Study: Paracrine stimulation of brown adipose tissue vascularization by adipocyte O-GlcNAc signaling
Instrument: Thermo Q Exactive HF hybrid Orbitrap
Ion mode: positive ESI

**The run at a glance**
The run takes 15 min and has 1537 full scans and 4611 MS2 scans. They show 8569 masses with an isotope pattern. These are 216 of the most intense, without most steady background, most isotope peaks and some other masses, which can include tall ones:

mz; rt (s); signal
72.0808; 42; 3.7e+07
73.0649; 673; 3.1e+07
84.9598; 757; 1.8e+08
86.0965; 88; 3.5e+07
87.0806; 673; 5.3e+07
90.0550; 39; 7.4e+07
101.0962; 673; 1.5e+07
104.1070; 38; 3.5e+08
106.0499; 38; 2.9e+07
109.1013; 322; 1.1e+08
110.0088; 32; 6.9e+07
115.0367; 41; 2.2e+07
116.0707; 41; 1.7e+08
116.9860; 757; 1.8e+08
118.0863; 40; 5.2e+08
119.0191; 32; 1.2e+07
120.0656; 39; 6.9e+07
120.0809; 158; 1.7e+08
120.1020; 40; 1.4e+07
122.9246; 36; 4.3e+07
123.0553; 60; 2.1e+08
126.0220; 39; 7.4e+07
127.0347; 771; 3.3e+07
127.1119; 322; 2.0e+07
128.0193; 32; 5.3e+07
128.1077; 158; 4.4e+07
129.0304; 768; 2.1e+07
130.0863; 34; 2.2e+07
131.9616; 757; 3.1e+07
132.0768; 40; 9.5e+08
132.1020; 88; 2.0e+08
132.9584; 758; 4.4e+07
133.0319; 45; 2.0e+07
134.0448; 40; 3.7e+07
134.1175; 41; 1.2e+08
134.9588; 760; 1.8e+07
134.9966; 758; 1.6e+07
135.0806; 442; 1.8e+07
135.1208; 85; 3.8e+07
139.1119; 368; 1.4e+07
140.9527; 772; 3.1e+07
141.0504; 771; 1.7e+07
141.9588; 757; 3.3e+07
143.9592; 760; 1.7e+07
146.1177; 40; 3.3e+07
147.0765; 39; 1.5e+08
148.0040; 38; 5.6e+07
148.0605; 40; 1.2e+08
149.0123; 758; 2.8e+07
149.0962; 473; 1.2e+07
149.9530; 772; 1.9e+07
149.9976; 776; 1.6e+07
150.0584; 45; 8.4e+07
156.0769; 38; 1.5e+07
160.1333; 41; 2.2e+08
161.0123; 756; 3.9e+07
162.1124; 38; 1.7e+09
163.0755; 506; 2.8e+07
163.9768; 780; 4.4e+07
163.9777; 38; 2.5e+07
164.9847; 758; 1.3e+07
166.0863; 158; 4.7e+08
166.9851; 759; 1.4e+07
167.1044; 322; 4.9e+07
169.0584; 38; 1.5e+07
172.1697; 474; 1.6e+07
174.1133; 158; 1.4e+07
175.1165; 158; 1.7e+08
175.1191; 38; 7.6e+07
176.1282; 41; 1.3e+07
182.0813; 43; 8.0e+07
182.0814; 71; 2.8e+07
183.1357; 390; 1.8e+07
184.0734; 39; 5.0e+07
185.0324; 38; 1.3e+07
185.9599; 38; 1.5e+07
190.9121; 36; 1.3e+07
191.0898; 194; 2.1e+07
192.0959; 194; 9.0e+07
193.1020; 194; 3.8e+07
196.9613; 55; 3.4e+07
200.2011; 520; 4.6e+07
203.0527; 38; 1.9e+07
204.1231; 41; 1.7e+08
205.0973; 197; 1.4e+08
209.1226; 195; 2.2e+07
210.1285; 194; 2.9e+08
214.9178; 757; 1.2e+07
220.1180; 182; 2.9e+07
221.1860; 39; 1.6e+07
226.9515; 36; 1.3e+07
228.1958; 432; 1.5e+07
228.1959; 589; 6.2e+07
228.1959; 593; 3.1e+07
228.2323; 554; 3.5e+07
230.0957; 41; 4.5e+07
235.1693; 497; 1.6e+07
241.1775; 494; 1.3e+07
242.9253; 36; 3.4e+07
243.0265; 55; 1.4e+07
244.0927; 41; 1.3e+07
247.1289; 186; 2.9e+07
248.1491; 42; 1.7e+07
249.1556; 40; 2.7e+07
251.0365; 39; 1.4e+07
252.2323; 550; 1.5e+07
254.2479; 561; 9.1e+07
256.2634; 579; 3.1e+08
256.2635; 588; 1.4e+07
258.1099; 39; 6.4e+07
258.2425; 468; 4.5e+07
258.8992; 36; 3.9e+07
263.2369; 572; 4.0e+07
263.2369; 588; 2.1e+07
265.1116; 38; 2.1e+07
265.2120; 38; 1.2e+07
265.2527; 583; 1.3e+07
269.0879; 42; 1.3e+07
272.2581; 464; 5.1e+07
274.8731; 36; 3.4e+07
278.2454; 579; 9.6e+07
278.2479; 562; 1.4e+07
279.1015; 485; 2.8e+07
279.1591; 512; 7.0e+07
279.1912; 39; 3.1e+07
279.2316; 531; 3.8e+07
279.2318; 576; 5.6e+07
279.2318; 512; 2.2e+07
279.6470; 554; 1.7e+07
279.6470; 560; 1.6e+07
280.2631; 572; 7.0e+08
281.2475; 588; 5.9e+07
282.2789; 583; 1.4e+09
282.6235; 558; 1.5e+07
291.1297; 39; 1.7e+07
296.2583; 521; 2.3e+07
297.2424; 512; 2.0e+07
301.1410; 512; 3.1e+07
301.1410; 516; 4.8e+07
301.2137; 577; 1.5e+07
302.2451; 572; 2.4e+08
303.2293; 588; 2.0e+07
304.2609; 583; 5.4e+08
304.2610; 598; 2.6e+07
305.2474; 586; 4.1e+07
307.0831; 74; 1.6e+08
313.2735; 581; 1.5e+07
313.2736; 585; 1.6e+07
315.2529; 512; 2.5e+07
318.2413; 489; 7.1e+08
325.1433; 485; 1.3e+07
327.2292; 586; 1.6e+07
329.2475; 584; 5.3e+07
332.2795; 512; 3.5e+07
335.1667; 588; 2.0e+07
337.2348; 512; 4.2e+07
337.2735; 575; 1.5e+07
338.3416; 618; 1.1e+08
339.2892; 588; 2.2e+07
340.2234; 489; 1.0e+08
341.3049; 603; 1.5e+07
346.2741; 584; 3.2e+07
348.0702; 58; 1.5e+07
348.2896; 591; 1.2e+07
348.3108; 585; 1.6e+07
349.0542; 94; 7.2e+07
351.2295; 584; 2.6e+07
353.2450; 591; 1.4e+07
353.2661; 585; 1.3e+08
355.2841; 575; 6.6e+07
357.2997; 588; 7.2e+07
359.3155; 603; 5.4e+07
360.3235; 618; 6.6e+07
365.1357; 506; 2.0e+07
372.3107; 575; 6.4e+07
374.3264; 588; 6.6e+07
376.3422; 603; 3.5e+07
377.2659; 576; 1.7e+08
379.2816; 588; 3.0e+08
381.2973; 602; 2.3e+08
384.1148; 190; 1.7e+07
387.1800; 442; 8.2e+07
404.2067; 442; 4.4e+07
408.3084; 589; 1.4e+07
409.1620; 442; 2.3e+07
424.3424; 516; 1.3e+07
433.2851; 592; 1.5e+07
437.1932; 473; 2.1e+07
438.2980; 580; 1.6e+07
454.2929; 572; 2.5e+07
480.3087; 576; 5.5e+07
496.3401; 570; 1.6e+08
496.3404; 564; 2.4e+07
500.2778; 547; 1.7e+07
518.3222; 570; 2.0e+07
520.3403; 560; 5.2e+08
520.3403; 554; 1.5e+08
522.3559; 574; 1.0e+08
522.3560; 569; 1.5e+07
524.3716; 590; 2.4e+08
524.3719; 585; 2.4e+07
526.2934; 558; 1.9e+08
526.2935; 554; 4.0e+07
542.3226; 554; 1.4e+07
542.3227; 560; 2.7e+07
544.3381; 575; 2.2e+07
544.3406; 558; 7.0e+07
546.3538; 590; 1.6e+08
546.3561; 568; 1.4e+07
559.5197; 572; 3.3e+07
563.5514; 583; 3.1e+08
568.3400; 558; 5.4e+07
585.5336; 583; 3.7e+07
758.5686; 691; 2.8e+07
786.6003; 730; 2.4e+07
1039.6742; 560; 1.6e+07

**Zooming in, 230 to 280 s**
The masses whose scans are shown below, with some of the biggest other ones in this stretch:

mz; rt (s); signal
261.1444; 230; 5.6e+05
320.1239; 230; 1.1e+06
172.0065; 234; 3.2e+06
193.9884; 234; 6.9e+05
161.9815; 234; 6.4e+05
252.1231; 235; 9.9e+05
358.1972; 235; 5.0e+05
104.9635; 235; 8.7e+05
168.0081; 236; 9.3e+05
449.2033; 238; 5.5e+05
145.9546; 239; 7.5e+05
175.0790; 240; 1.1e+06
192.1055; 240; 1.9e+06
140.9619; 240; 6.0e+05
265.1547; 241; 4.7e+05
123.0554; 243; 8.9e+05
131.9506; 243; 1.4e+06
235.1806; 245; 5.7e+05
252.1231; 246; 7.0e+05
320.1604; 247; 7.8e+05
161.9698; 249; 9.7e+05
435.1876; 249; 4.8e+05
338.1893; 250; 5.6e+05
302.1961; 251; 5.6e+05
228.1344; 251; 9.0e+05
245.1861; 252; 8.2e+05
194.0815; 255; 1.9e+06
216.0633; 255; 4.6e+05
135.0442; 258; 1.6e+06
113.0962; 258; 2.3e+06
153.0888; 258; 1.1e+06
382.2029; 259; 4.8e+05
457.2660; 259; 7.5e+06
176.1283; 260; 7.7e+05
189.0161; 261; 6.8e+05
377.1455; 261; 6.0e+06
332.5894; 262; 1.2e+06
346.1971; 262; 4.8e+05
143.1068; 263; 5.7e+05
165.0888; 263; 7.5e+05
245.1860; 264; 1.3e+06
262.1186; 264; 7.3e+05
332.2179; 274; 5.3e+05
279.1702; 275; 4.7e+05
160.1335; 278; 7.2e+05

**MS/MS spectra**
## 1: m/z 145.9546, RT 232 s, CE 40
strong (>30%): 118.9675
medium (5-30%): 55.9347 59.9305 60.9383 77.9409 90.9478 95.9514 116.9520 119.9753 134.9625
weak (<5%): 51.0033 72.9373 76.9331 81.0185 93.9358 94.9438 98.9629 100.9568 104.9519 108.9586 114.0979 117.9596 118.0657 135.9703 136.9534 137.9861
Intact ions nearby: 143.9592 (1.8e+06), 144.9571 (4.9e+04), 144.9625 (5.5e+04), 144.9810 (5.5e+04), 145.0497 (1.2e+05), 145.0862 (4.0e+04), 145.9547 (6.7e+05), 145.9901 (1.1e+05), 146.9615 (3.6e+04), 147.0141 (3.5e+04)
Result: Reads as inorganic or metal-containing ion.

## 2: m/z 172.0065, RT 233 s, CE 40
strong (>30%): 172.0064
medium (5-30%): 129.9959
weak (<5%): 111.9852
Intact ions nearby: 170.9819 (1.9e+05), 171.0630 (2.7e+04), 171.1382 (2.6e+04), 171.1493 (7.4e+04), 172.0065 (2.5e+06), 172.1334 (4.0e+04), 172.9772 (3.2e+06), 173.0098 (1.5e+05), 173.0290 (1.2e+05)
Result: Ion C6H6NO3S+, likely [M+H]+ of C6H5NO3S; structure open.
Peak assignments: 111.9852 C4H2NOS+ (loss of C2H4O2); 129.9959 C4H4NO2S+ (loss of C2H2O); 172.0064 C6H6NO3S+ (precursor)

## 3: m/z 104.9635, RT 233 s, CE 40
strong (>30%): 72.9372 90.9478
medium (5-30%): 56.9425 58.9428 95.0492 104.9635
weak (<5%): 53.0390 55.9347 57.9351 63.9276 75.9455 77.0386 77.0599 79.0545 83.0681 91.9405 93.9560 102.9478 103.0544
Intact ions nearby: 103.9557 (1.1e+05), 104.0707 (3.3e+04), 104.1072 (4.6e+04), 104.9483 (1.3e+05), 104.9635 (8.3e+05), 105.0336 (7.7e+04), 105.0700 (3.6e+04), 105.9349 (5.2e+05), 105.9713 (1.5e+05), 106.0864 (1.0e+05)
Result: Reads as inorganic or metal-containing ion.

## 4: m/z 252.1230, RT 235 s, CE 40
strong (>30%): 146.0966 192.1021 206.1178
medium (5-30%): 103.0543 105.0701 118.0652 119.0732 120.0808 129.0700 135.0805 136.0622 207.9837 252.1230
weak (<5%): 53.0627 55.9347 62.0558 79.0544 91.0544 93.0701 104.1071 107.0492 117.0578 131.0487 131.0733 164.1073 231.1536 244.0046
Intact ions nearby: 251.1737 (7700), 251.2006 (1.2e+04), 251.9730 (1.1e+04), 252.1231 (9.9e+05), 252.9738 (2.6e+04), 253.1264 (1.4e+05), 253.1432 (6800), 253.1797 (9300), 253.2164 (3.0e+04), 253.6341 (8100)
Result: Ion C13H18NO4+, likely [M+H]+ of C13H17NO4; structure open. Class: Carboxylic acids and derivatives.
Structure candidates for C13H17NO4 [M+H]+, most likely first: COC(=O)C(C)NC(Cc1ccccc1)C(=O)O (in silico) 0.10; 1-methyl hydrogen 3-phenyl-2(s),2'(s)-iminodipropionate, COC(=O)C(Cc1ccccc1)NC(C)C(=O)O 0.08; CC(CC(=O)O)NC(Cc1ccccc1)C(=O)O (in silico) 0.04; not listed 0.78
Peak assignments: 103.0543 C8H7+ (loss of C5H11NO4); 105.0701 C8H9+ (loss of C5H9NO4); 118.0652 C8H8N+ (loss of C5H10O4); 119.0732 C8H9N+•; 120.0808 C8H10N+ (loss of C5H8O4); 129.0700 C10H9+ (loss of C3H9NO4); 135.0805 C9H11O+ (loss of C4H7NO3); 146.0966 C10H12N+ (loss of C3H6O4); 192.1021 C11H14NO2+ (loss of C2H4O2); 206.1178 C12H16NO2+ (loss of CH2O2); 252.1230 C13H18NO4+ (precursor)

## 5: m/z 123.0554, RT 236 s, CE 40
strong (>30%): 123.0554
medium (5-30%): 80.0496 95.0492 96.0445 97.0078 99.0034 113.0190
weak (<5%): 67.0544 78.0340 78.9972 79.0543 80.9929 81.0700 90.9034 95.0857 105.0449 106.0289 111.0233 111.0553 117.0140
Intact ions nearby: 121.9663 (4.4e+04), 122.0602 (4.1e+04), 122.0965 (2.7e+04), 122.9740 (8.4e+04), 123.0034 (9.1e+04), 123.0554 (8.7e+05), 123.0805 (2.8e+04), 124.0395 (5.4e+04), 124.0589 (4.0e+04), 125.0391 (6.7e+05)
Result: [M+H]+ of C6H6N2O, probably Nicotinamide, NC(=O)c1cccnc1.

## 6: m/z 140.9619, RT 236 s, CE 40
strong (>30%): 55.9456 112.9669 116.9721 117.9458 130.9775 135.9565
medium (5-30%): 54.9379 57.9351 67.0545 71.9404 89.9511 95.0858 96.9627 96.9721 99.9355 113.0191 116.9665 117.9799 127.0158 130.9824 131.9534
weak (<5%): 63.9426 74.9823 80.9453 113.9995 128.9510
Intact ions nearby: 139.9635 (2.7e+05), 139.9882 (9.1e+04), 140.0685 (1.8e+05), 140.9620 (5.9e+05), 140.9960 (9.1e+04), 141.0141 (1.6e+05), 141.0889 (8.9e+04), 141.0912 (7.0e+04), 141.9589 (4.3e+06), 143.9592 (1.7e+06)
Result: Reads as inorganic or metal-containing ion.

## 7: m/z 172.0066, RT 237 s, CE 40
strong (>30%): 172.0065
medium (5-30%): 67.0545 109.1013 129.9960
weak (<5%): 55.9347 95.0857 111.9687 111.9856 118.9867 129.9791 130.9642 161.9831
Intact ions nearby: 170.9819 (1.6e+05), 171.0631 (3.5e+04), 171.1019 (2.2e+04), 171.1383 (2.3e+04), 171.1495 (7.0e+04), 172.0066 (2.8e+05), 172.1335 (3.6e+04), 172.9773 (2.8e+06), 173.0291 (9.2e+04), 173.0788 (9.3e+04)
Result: The ion is C6H6NO3S+. This scan alone may not settle the call.

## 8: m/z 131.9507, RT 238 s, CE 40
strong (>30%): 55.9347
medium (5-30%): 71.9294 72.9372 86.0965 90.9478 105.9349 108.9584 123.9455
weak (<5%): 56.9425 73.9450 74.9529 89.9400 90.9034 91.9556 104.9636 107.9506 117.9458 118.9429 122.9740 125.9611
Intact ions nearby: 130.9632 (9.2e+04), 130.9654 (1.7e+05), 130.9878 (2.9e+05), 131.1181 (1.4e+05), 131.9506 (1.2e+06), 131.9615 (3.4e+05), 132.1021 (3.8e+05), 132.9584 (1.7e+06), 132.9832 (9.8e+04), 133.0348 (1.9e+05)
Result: Reads as inorganic or metal-containing ion.

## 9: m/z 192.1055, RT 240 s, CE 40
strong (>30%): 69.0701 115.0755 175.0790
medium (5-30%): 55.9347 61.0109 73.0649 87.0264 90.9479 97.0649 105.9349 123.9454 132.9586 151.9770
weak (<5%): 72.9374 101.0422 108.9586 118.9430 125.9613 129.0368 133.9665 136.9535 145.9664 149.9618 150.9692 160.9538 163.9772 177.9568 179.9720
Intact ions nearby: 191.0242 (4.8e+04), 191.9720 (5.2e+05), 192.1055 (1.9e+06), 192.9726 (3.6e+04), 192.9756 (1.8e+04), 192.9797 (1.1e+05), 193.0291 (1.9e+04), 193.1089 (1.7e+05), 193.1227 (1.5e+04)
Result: The ion is C8H18NO2S+.
Peak assignments: 61.0109 C2H5S+ (loss of C6H13NO2); 69.0701 C5H9+ (loss of C3H9NO2S); 73.0649 C4H9O+ (loss of C4H9NOS); 87.0264 C4H7S+ (loss of C4H11NO2); 97.0649 C6H9O+; 115.0755 C6H11O2+ (loss of C2H7NS); 175.0790 C8H15O2S+ (loss of NH3)

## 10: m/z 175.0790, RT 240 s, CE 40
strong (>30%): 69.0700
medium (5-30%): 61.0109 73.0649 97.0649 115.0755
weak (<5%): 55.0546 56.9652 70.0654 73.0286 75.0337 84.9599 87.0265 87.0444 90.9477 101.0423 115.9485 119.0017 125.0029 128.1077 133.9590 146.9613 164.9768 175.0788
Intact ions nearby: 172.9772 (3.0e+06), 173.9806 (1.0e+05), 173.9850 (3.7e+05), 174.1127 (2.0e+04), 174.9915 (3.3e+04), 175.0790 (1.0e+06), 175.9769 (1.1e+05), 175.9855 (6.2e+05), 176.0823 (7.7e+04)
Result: Appears at about the same time as scan 9, whose fragments include this mass, so it may be a piece formed before the scan. Going by this scan only: The ion is C8H15O2S+.
Peak assignments: 61.0109 C2H5S+ (loss of C6H10O2); 69.0700 C5H9+ (loss of C3H6O2S); 73.0649 C4H9O+ (loss of C4H6OS); 87.0265 C4H7S+ (loss of C4H8O2); 97.0649 C6H9O+ (loss of C2H6OS); 115.0755 C6H11O2+ (loss of C2H4S); 175.0788 C8H15O2S+ (precursor)

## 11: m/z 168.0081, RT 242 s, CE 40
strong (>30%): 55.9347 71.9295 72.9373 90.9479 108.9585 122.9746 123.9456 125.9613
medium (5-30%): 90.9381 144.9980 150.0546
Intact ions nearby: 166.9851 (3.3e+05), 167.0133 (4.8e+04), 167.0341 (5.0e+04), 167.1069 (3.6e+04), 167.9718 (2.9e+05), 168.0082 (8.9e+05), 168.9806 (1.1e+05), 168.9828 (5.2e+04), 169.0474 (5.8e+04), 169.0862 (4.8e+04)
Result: Reads as inorganic or metal-containing ion.

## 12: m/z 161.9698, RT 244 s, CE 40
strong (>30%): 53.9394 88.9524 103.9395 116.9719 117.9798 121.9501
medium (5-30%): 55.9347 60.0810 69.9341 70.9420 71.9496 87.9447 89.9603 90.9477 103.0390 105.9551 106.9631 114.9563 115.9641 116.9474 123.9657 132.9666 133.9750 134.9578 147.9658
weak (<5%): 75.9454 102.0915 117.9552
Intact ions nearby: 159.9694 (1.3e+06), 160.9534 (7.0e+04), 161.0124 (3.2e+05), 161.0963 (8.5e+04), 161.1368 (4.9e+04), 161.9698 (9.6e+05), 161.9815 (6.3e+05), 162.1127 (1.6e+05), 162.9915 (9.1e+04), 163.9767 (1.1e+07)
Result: Reads as inorganic or metal-containing ion.

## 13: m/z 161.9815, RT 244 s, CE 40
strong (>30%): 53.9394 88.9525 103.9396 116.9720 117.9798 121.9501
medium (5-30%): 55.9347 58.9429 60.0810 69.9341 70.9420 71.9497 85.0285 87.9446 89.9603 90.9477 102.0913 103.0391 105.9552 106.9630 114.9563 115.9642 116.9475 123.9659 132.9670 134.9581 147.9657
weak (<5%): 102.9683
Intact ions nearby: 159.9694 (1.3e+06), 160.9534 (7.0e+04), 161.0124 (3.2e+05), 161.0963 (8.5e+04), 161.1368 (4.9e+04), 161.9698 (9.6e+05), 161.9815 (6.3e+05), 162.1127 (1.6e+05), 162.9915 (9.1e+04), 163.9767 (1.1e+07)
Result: Reads as inorganic or metal-containing ion. The spectrum may be mixed.

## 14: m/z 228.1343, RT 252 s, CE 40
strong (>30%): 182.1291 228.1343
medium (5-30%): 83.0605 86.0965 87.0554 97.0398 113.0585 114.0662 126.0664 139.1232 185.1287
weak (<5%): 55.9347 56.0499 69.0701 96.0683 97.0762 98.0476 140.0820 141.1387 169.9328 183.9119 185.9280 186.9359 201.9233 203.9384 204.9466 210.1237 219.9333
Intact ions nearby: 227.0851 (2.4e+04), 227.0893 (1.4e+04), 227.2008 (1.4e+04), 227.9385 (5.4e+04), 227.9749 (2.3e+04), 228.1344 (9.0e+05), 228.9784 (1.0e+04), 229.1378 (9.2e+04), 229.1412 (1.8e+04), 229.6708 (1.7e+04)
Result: Ion C10H18N3O3+, likely [M+H]+ of C10H17N3O3; structure open. Class: Carboxylic acids and derivatives.
Peak assignments: 69.0701 C5H9+ (loss of C5H9N3O3); 83.0605 C4H7N2+ (loss of C6H11NO3); 86.0965 C5H12N+ (loss of C5H6N2O3); 87.0554 C3H7N2O+ (loss of C7H11NO2); 97.0398 C4H5N2O+ (loss of C6H13NO2); 97.0762 C5H9N2+ (loss of C5H9NO3); 114.0662 C4H8N3O+ (loss of C6H10O2); 126.0664 C5H8N3O+ (loss of C5H10O2); 139.1232 C8H15N2+ (loss of C2H3NO3); 140.0820 C6H10N3O+ (loss of C4H8O2); 141.1387 C8H17N2+ (loss of C2HNO3); 182.1291 C9H16N3O+ (loss of CH2O2); 185.1287 C9H17N2O2+ (loss of HNCO); 228.1343 C10H18N3O3+ (precursor)

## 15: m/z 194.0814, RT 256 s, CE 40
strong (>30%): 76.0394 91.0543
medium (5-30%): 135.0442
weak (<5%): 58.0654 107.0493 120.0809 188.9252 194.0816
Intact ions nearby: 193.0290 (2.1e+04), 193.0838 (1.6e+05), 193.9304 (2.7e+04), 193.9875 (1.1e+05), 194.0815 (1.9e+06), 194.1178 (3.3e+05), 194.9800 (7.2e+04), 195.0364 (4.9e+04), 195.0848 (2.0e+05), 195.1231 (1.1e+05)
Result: Best structure, with high confidence: Phenylacetylglycine, O=C(O)CNC(=O)Cc1ccccc1 (C10H11NO3, [M+H]+). Class: Carboxylic acids and derivatives.
Structure candidates for C10H11NO3 [M+H]+, most likely first: Phenylacetylglycine, O=C(O)CNC(=O)Cc1ccccc1 0.93; not listed 0.07
Peak assignments: 76.0394 C2H6NO2+ (loss of C8H6O); 91.0543 C7H7+ benzyl/tropylium; 135.0442 C8H7O2+ (loss of C2H5NO); 194.0816 C10H12NO3+ (precursor)

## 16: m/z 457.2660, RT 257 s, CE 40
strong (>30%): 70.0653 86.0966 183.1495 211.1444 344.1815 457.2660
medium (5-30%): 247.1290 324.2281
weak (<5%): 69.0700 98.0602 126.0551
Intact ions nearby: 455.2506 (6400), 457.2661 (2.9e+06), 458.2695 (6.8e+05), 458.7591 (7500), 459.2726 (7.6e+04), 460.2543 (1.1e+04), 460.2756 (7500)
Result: Ion C21H37N4O7+, likely [M+H]+ of C21H36N4O7; structure open.
Peak assignments: 70.0653 C4H8N+; 86.0966 C5H12N+; 183.1495 C10H19N2O+; 211.1444 C11H19N2O2+; 247.1290 C10H19N2O5+; 324.2281 C17H30N3O3+ (loss of C4H7NO4); 344.1815 C15H26N3O6+ (loss of C6H11NO); 457.2660 C21H37N4O7+ (precursor)

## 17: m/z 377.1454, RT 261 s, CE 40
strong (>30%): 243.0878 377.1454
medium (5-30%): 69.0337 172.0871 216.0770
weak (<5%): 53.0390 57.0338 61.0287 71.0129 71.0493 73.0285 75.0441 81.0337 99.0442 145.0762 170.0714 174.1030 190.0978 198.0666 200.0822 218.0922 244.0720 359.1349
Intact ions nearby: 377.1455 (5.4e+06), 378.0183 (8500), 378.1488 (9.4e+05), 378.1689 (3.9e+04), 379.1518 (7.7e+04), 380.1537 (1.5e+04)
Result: [M+H]+, C17H20N4O6, Cc1cc2nc3c(=O)[nH]c(=O)nc-3n(CC(O)C(O)C(O)CO)c2cc1C, Riboflavin [level 2]. Class: Organoheterocyclic compounds / Pteridines and derivatives.
Peak assignments: 53.0390 C4H5+; 57.0338 C3H5O+; 61.0287 C2H5O2+; 69.0337 C4H5O+; 71.0129 C3H3O2+; 71.0493 C4H7O+; 73.0285 C3H5O2+; 75.0441 C3H7O2+; 81.0337 C5H5O+; 99.0442 C5H7O2+; 172.0871 C10H10N3+; 190.0978 C10H12N3O+ (loss of C7H9NO5); 198.0666 C11H8N3O+ (loss of C6H13NO5); 200.0822 C11H10N3O+ (loss of C6H11NO5); 216.0770 C11H10N3O2+ (loss of C6H11NO4); 244.0720 C12H10N3O3+ (loss of C5H11NO3); 359.1349 C17H19N4O5+ (loss of H2O); 377.1454 C17H21N4O6+ (precursor)

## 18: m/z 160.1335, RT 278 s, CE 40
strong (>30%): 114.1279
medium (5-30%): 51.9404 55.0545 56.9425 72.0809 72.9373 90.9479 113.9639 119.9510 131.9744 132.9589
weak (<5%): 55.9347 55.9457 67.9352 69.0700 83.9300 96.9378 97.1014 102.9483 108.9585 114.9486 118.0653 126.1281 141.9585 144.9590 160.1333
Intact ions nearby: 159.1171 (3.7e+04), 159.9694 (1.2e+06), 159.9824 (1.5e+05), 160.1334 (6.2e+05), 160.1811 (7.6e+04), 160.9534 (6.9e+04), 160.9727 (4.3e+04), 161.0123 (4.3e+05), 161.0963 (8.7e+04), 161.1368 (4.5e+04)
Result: The ion is C8H18NO2+. Class: Carboxylic acids and derivatives.
Peak assignments: 55.0545 C4H7+ (loss of C4H11NO2); 72.0809 C4H10N+ (loss of C4H8O2); 97.1014 C7H13+ (loss of CH5NO2); 114.1279 C7H16N+ (loss of CH2O2); 160.1333 C8H18NO2+ (precursor)

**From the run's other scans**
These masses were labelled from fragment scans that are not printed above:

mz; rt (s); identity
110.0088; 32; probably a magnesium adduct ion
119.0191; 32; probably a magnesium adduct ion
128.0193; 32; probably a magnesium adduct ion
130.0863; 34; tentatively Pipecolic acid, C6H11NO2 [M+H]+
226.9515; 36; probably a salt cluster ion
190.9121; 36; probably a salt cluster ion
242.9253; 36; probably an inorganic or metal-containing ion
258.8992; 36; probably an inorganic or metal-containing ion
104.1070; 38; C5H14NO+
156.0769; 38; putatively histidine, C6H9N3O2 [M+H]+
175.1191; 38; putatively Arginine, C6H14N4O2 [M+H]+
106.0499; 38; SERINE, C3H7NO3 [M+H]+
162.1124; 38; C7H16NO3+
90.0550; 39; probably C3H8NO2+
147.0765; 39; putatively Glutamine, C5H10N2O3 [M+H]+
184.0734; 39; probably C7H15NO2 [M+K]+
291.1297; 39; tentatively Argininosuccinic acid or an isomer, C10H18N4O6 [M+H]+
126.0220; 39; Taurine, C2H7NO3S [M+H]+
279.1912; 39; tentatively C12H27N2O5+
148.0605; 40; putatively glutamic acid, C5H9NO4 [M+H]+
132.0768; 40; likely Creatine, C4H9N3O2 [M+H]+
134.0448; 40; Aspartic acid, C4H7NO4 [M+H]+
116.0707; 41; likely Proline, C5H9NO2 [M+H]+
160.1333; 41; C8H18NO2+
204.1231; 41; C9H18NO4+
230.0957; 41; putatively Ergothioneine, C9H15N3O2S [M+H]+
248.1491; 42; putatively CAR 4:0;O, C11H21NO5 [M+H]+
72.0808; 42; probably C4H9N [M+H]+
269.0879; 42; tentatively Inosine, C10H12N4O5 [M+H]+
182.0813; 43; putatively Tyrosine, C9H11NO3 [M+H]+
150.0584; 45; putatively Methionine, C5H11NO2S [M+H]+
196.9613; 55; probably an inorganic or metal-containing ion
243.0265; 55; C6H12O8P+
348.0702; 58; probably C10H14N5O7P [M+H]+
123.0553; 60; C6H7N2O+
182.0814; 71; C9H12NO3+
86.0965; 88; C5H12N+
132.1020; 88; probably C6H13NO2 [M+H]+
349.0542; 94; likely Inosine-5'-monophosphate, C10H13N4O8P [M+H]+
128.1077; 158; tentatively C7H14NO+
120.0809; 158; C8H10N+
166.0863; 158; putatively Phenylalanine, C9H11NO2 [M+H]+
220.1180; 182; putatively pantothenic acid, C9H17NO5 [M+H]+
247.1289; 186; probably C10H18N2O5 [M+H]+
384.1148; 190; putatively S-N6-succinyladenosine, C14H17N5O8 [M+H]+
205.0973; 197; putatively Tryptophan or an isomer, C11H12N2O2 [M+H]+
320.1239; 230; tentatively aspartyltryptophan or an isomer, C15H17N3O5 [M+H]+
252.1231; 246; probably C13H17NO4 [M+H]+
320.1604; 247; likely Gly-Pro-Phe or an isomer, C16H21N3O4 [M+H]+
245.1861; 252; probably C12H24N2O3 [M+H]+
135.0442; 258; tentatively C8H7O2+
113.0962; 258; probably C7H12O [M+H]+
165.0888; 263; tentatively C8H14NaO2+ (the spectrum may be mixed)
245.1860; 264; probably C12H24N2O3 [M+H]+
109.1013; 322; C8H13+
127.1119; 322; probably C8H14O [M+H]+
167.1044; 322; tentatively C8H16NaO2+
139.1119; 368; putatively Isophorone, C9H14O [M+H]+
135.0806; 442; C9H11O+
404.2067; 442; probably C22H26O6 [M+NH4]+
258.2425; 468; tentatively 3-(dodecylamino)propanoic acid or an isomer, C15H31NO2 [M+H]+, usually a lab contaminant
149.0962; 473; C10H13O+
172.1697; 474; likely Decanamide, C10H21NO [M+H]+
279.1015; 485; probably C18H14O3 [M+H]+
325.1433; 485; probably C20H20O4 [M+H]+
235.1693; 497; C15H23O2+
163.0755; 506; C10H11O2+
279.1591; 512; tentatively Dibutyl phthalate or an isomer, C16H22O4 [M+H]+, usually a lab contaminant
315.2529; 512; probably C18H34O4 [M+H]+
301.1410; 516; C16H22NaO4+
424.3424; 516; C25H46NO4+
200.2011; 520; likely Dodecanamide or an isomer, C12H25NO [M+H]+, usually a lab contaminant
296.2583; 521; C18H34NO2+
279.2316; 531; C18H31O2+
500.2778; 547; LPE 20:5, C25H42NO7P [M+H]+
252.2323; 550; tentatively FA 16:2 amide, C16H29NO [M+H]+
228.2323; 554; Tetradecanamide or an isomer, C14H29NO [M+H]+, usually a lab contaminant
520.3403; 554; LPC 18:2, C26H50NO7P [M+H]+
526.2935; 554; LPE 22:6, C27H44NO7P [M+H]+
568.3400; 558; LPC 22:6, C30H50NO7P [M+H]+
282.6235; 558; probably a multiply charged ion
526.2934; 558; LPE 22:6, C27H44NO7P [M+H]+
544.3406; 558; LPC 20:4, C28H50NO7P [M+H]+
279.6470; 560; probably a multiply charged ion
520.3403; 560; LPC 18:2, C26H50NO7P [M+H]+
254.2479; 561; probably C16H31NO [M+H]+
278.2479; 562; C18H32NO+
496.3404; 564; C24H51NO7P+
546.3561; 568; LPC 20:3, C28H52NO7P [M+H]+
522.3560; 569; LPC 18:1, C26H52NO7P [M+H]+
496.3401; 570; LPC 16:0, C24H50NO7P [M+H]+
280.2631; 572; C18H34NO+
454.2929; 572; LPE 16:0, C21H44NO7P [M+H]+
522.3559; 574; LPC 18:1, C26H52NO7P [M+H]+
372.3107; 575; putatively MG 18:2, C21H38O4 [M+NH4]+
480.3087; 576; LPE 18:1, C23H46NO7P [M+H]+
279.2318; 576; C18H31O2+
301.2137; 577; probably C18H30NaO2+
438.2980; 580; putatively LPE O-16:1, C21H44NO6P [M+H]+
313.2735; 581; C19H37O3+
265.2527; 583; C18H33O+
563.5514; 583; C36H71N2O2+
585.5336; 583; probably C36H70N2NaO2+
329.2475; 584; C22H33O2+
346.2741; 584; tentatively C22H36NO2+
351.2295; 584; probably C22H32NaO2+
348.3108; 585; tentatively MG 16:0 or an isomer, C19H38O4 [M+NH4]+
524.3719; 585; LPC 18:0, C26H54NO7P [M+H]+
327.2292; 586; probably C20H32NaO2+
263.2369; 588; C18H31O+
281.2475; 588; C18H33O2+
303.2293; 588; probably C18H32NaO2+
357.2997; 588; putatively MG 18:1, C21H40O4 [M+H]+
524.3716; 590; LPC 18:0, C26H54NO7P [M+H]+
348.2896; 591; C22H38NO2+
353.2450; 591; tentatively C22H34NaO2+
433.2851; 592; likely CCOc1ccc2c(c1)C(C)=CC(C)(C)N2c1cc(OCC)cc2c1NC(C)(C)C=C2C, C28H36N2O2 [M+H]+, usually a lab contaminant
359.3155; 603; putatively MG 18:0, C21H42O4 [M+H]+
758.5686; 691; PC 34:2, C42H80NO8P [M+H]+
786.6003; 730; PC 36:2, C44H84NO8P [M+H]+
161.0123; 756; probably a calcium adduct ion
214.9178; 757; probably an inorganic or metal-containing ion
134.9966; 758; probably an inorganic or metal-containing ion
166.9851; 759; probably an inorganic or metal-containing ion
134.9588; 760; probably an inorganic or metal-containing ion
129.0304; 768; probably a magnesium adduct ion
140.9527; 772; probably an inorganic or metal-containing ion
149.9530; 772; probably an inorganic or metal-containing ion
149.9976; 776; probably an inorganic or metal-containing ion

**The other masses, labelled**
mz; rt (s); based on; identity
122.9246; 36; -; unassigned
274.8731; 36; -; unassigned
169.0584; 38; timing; probably [M+Na]+ of the molecule that gives 147.0765 (putatively Glutamine)
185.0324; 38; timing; probably [M+K]+ of the molecule that gives 147.0765 (putatively Glutamine)
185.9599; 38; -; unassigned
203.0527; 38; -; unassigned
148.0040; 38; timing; probably [M+Na]+ of the molecule that gives 126.0220 (Taurine)
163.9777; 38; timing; probably [M+K]+ of the molecule that gives 126.0220 (Taurine)
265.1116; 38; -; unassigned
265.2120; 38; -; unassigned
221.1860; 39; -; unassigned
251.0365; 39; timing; probably [2M+H]+ of the molecule that gives 126.0220 (Taurine)
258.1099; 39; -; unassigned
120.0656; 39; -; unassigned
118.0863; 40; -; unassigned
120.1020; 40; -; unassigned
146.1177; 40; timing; probably [M+H]+ of the molecule that gives 184.0734 (C7H15NO2)
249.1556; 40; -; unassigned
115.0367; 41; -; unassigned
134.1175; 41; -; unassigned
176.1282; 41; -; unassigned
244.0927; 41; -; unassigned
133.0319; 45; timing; probably [M+H-NH3]+ of the molecule that gives 150.0584 (putatively Methionine)
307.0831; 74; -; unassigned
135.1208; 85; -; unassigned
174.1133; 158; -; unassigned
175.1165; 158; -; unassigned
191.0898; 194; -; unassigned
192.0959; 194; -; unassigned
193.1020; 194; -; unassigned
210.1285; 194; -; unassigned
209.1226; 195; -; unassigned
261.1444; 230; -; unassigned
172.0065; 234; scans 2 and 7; probably C6H5NO3S [M+H]+
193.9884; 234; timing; probably [M+Na]+ of the molecule that gives 172.0065 (C6H5NO3S)
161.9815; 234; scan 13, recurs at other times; probably an inorganic or metal-containing ion (perhaps background, or a peak's tail)
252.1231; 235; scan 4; probably C13H17NO4 [M+H]+
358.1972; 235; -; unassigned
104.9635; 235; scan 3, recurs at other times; probably an inorganic or metal-containing ion (perhaps background, or a peak's tail)
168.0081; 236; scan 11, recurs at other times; probably an inorganic or metal-containing ion (perhaps background, or a peak's tail)
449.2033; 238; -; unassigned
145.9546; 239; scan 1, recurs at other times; probably an inorganic or metal-containing ion (perhaps background, or a peak's tail)
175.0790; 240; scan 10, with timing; C8H15O2S+, probably an in-source fragment of the molecule that gives 192.1055 (C8H18NO2S+)
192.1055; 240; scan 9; C8H18NO2S+
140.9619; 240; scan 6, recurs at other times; probably an inorganic or metal-containing ion (perhaps background, or a peak's tail)
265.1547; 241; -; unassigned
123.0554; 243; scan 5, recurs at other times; likely Nicotinamide, C6H6N2O [M+H]+ (perhaps background, or a peak's tail)
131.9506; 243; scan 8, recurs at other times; probably an inorganic or metal-containing ion (perhaps background, or a peak's tail)
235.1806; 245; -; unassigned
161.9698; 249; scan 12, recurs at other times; probably an inorganic or metal-containing ion (perhaps background, or a peak's tail)
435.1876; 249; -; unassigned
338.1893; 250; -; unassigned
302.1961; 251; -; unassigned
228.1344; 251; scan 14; probably C10H17N3O3 [M+H]+
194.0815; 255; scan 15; Phenylacetylglycine, C10H11NO3 [M+H]+
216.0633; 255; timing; probably [M+Na]+ of the molecule that gives 194.0815 (Phenylacetylglycine)
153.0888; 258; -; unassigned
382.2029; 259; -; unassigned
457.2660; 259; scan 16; probably C21H36N4O7 [M+H]+
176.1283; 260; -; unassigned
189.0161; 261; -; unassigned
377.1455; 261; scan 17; putatively Riboflavin, C17H20N4O6 [M+H]+
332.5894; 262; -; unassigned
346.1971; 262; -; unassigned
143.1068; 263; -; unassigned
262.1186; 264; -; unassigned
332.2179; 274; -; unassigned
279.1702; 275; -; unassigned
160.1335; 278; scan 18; C8H18NO2+
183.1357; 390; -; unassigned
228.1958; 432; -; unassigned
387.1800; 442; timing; probably [M+H]+ of the molecule that gives 404.2067 (C22H26O6)
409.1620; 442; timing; probably [M+Na]+ of the molecule that gives 404.2067 (C22H26O6)
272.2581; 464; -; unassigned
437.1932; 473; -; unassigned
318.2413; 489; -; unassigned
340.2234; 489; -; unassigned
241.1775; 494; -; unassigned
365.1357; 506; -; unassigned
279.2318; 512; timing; probably [M+H-2H2O]+ of the molecule that gives 315.2529 (C18H34O4)
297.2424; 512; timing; probably [M+H-H2O]+ of the molecule that gives 315.2529 (C18H34O4)
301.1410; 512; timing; probably [M+Na]+ of the molecule that gives 279.1591 (tentatively Dibutyl phthalate or an isomer), usually a lab contaminant
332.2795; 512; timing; probably [M+NH4]+ of the molecule that gives 315.2529 (C18H34O4)
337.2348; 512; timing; probably [M+Na]+ of the molecule that gives 315.2529 (C18H34O4)
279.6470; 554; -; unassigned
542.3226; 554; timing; probably [M+Na]+ of the molecule that gives 520.3403 (LPC 18:2)
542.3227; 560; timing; probably [M+Na]+ of the molecule that gives 520.3403 (LPC 18:2)
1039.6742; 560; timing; probably [2M+H]+ of the molecule that gives 520.3403 (LPC 18:2)
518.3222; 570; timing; probably [M+Na]+ of the molecule that gives 496.3401 (LPC 16:0)
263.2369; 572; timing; probably [M+H-NH3]+ of the molecule that gives 280.2631 (C18H33NO)
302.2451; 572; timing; probably [M+Na]+ of the molecule that gives 280.2631 (C18H33NO)
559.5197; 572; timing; probably [2M+H]+ of the molecule that gives 280.2631 (C18H33NO)
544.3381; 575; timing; probably [M+Na]+ of the molecule that gives 522.3559 (LPC 18:1)
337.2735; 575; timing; probably [M+H-H2O]+ of the molecule that gives 372.3107 (putatively MG 18:2)
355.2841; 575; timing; probably [M+H]+ of the molecule that gives 372.3107 (putatively MG 18:2)
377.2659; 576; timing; probably [M+Na]+ of the molecule that gives 372.3107 (putatively MG 18:2)
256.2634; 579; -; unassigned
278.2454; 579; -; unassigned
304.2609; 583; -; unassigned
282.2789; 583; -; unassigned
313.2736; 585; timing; probably [M+H-H2O]+ of the molecule that gives 348.3108 (tentatively MG 16:0 or an isomer)
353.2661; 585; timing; probably [M+Na]+ of the molecule that gives 348.3108 (tentatively MG 16:0 or an isomer)
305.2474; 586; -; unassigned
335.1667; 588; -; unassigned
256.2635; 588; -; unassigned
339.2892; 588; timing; probably [M+H-H2O]+ of the molecule that gives 357.2997 (putatively MG 18:1)
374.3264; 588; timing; probably [M+NH4]+ of the molecule that gives 357.2997 (putatively MG 18:1)
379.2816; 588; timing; probably [M+Na]+ of the molecule that gives 357.2997 (putatively MG 18:1)
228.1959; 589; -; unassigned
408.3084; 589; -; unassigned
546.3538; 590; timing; probably [M+Na]+ of the molecule that gives 524.3716 (LPC 18:0)
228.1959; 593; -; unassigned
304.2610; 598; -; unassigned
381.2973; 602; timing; probably [M+Na]+ of the molecule that gives 359.3155 (putatively MG 18:0)
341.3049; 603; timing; probably [M+H-H2O]+ of the molecule that gives 359.3155 (putatively MG 18:0)
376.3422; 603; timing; probably [M+NH4]+ of the molecule that gives 359.3155 (putatively MG 18:0)
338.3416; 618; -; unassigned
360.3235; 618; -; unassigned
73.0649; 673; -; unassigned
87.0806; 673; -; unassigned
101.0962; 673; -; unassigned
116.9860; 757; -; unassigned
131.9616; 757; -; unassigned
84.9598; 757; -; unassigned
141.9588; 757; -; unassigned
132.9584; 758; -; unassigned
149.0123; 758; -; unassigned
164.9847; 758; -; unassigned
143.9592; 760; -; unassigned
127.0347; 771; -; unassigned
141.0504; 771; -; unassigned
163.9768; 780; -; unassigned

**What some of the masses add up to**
- At 39 s, 3 masses probably come from one molecule, putatively Glutamine (C5H10N2O3): 147.0765 [M+H]+, 169.0584 [M+Na]+ and 185.0324 [M+K]+.
- At 39 s, 2 masses probably come from one molecule, C7H15NO2: 184.0734 [M+K]+ and 146.1177 [M+H]+.
- At 39 s, 4 masses probably come from one molecule, Taurine (C2H7NO3S): 126.0220 [M+H]+, 148.0040 [M+Na]+, 163.9777 [M+K]+ and 251.0365 [2M+H]+.
- At 45 s, 2 masses probably come from one molecule, putatively Methionine (C5H11NO2S): 150.0584 [M+H]+ and 133.0319 [M+H-NH3]+.
- At 234 s, 2 masses probably come from one molecule, C6H5NO3S: 172.0065 [M+H]+ and 193.9884 [M+Na]+.
- At 255 s, 2 masses probably come from one molecule, Phenylacetylglycine (C10H11NO3): 194.0815 [M+H]+ and 216.0633 [M+Na]+.
- At 442 s, 3 masses probably come from one molecule, C22H26O6: 404.2067 [M+NH4]+, 387.1800 [M+H]+ and 409.1620 [M+Na]+.
- At 512 s, 2 masses probably come from one molecule, tentatively Dibutyl phthalate or an isomer (C16H22O4), usually a lab contaminant: 279.1591 [M+H]+ and 301.1410 [M+Na]+.
- At 512 s, 5 masses probably come from one molecule, C18H34O4: 315.2529 [M+H]+, 337.2348 [M+Na]+, 332.2795 [M+NH4]+, 297.2424 [M+H-H2O]+ and 279.2318 [M+H-2H2O]+.
- At 554 s, 2 masses probably come from one molecule, LPC 18:2 (C26H50NO7P): 520.3403 [M+H]+ and 542.3226 [M+Na]+.
- At 560 s, 3 masses probably come from one molecule, LPC 18:2 (C26H50NO7P): 520.3403 [M+H]+, 542.3227 [M+Na]+ and 1039.6742 [2M+H]+.
- At 570 s, 2 masses probably come from one molecule, LPC 16:0 (C24H50NO7P): 496.3401 [M+H]+ and 518.3222 [M+Na]+.
- At 572 s, 4 masses probably come from one molecule, C18H33NO: 280.2631 [M+H]+, 302.2451 [M+Na]+, 559.5197 [2M+H]+ and 263.2369 [M+H-NH3]+.
- At 574 s, 2 masses probably come from one molecule, LPC 18:1 (C26H52NO7P): 522.3559 [M+H]+ and 544.3381 [M+Na]+.
- At 575 s, 4 masses probably come from one molecule, putatively MG 18:2 (C21H38O4): 372.3107 [M+NH4]+, 355.2841 [M+H]+, 377.2659 [M+Na]+ and 337.2735 [M+H-H2O]+.
- At 585 s, 3 masses probably come from one molecule, tentatively MG 16:0 or an isomer (C19H38O4): 348.3108 [M+NH4]+, 353.2661 [M+Na]+ and 313.2736 [M+H-H2O]+.
- At 588 s, 4 masses probably come from one molecule, putatively MG 18:1 (C21H40O4): 357.2997 [M+H]+, 379.2816 [M+Na]+, 374.3264 [M+NH4]+ and 339.2892 [M+H-H2O]+.
- At 590 s, 2 masses probably come from one molecule, LPC 18:0 (C26H54NO7P): 524.3716 [M+H]+ and 546.3538 [M+Na]+.
- At 603 s, 4 masses probably come from one molecule, putatively MG 18:0 (C21H42O4): 359.3155 [M+H]+, 381.2973 [M+Na]+, 376.3422 [M+NH4]+ and 341.3049 [M+H-H2O]+.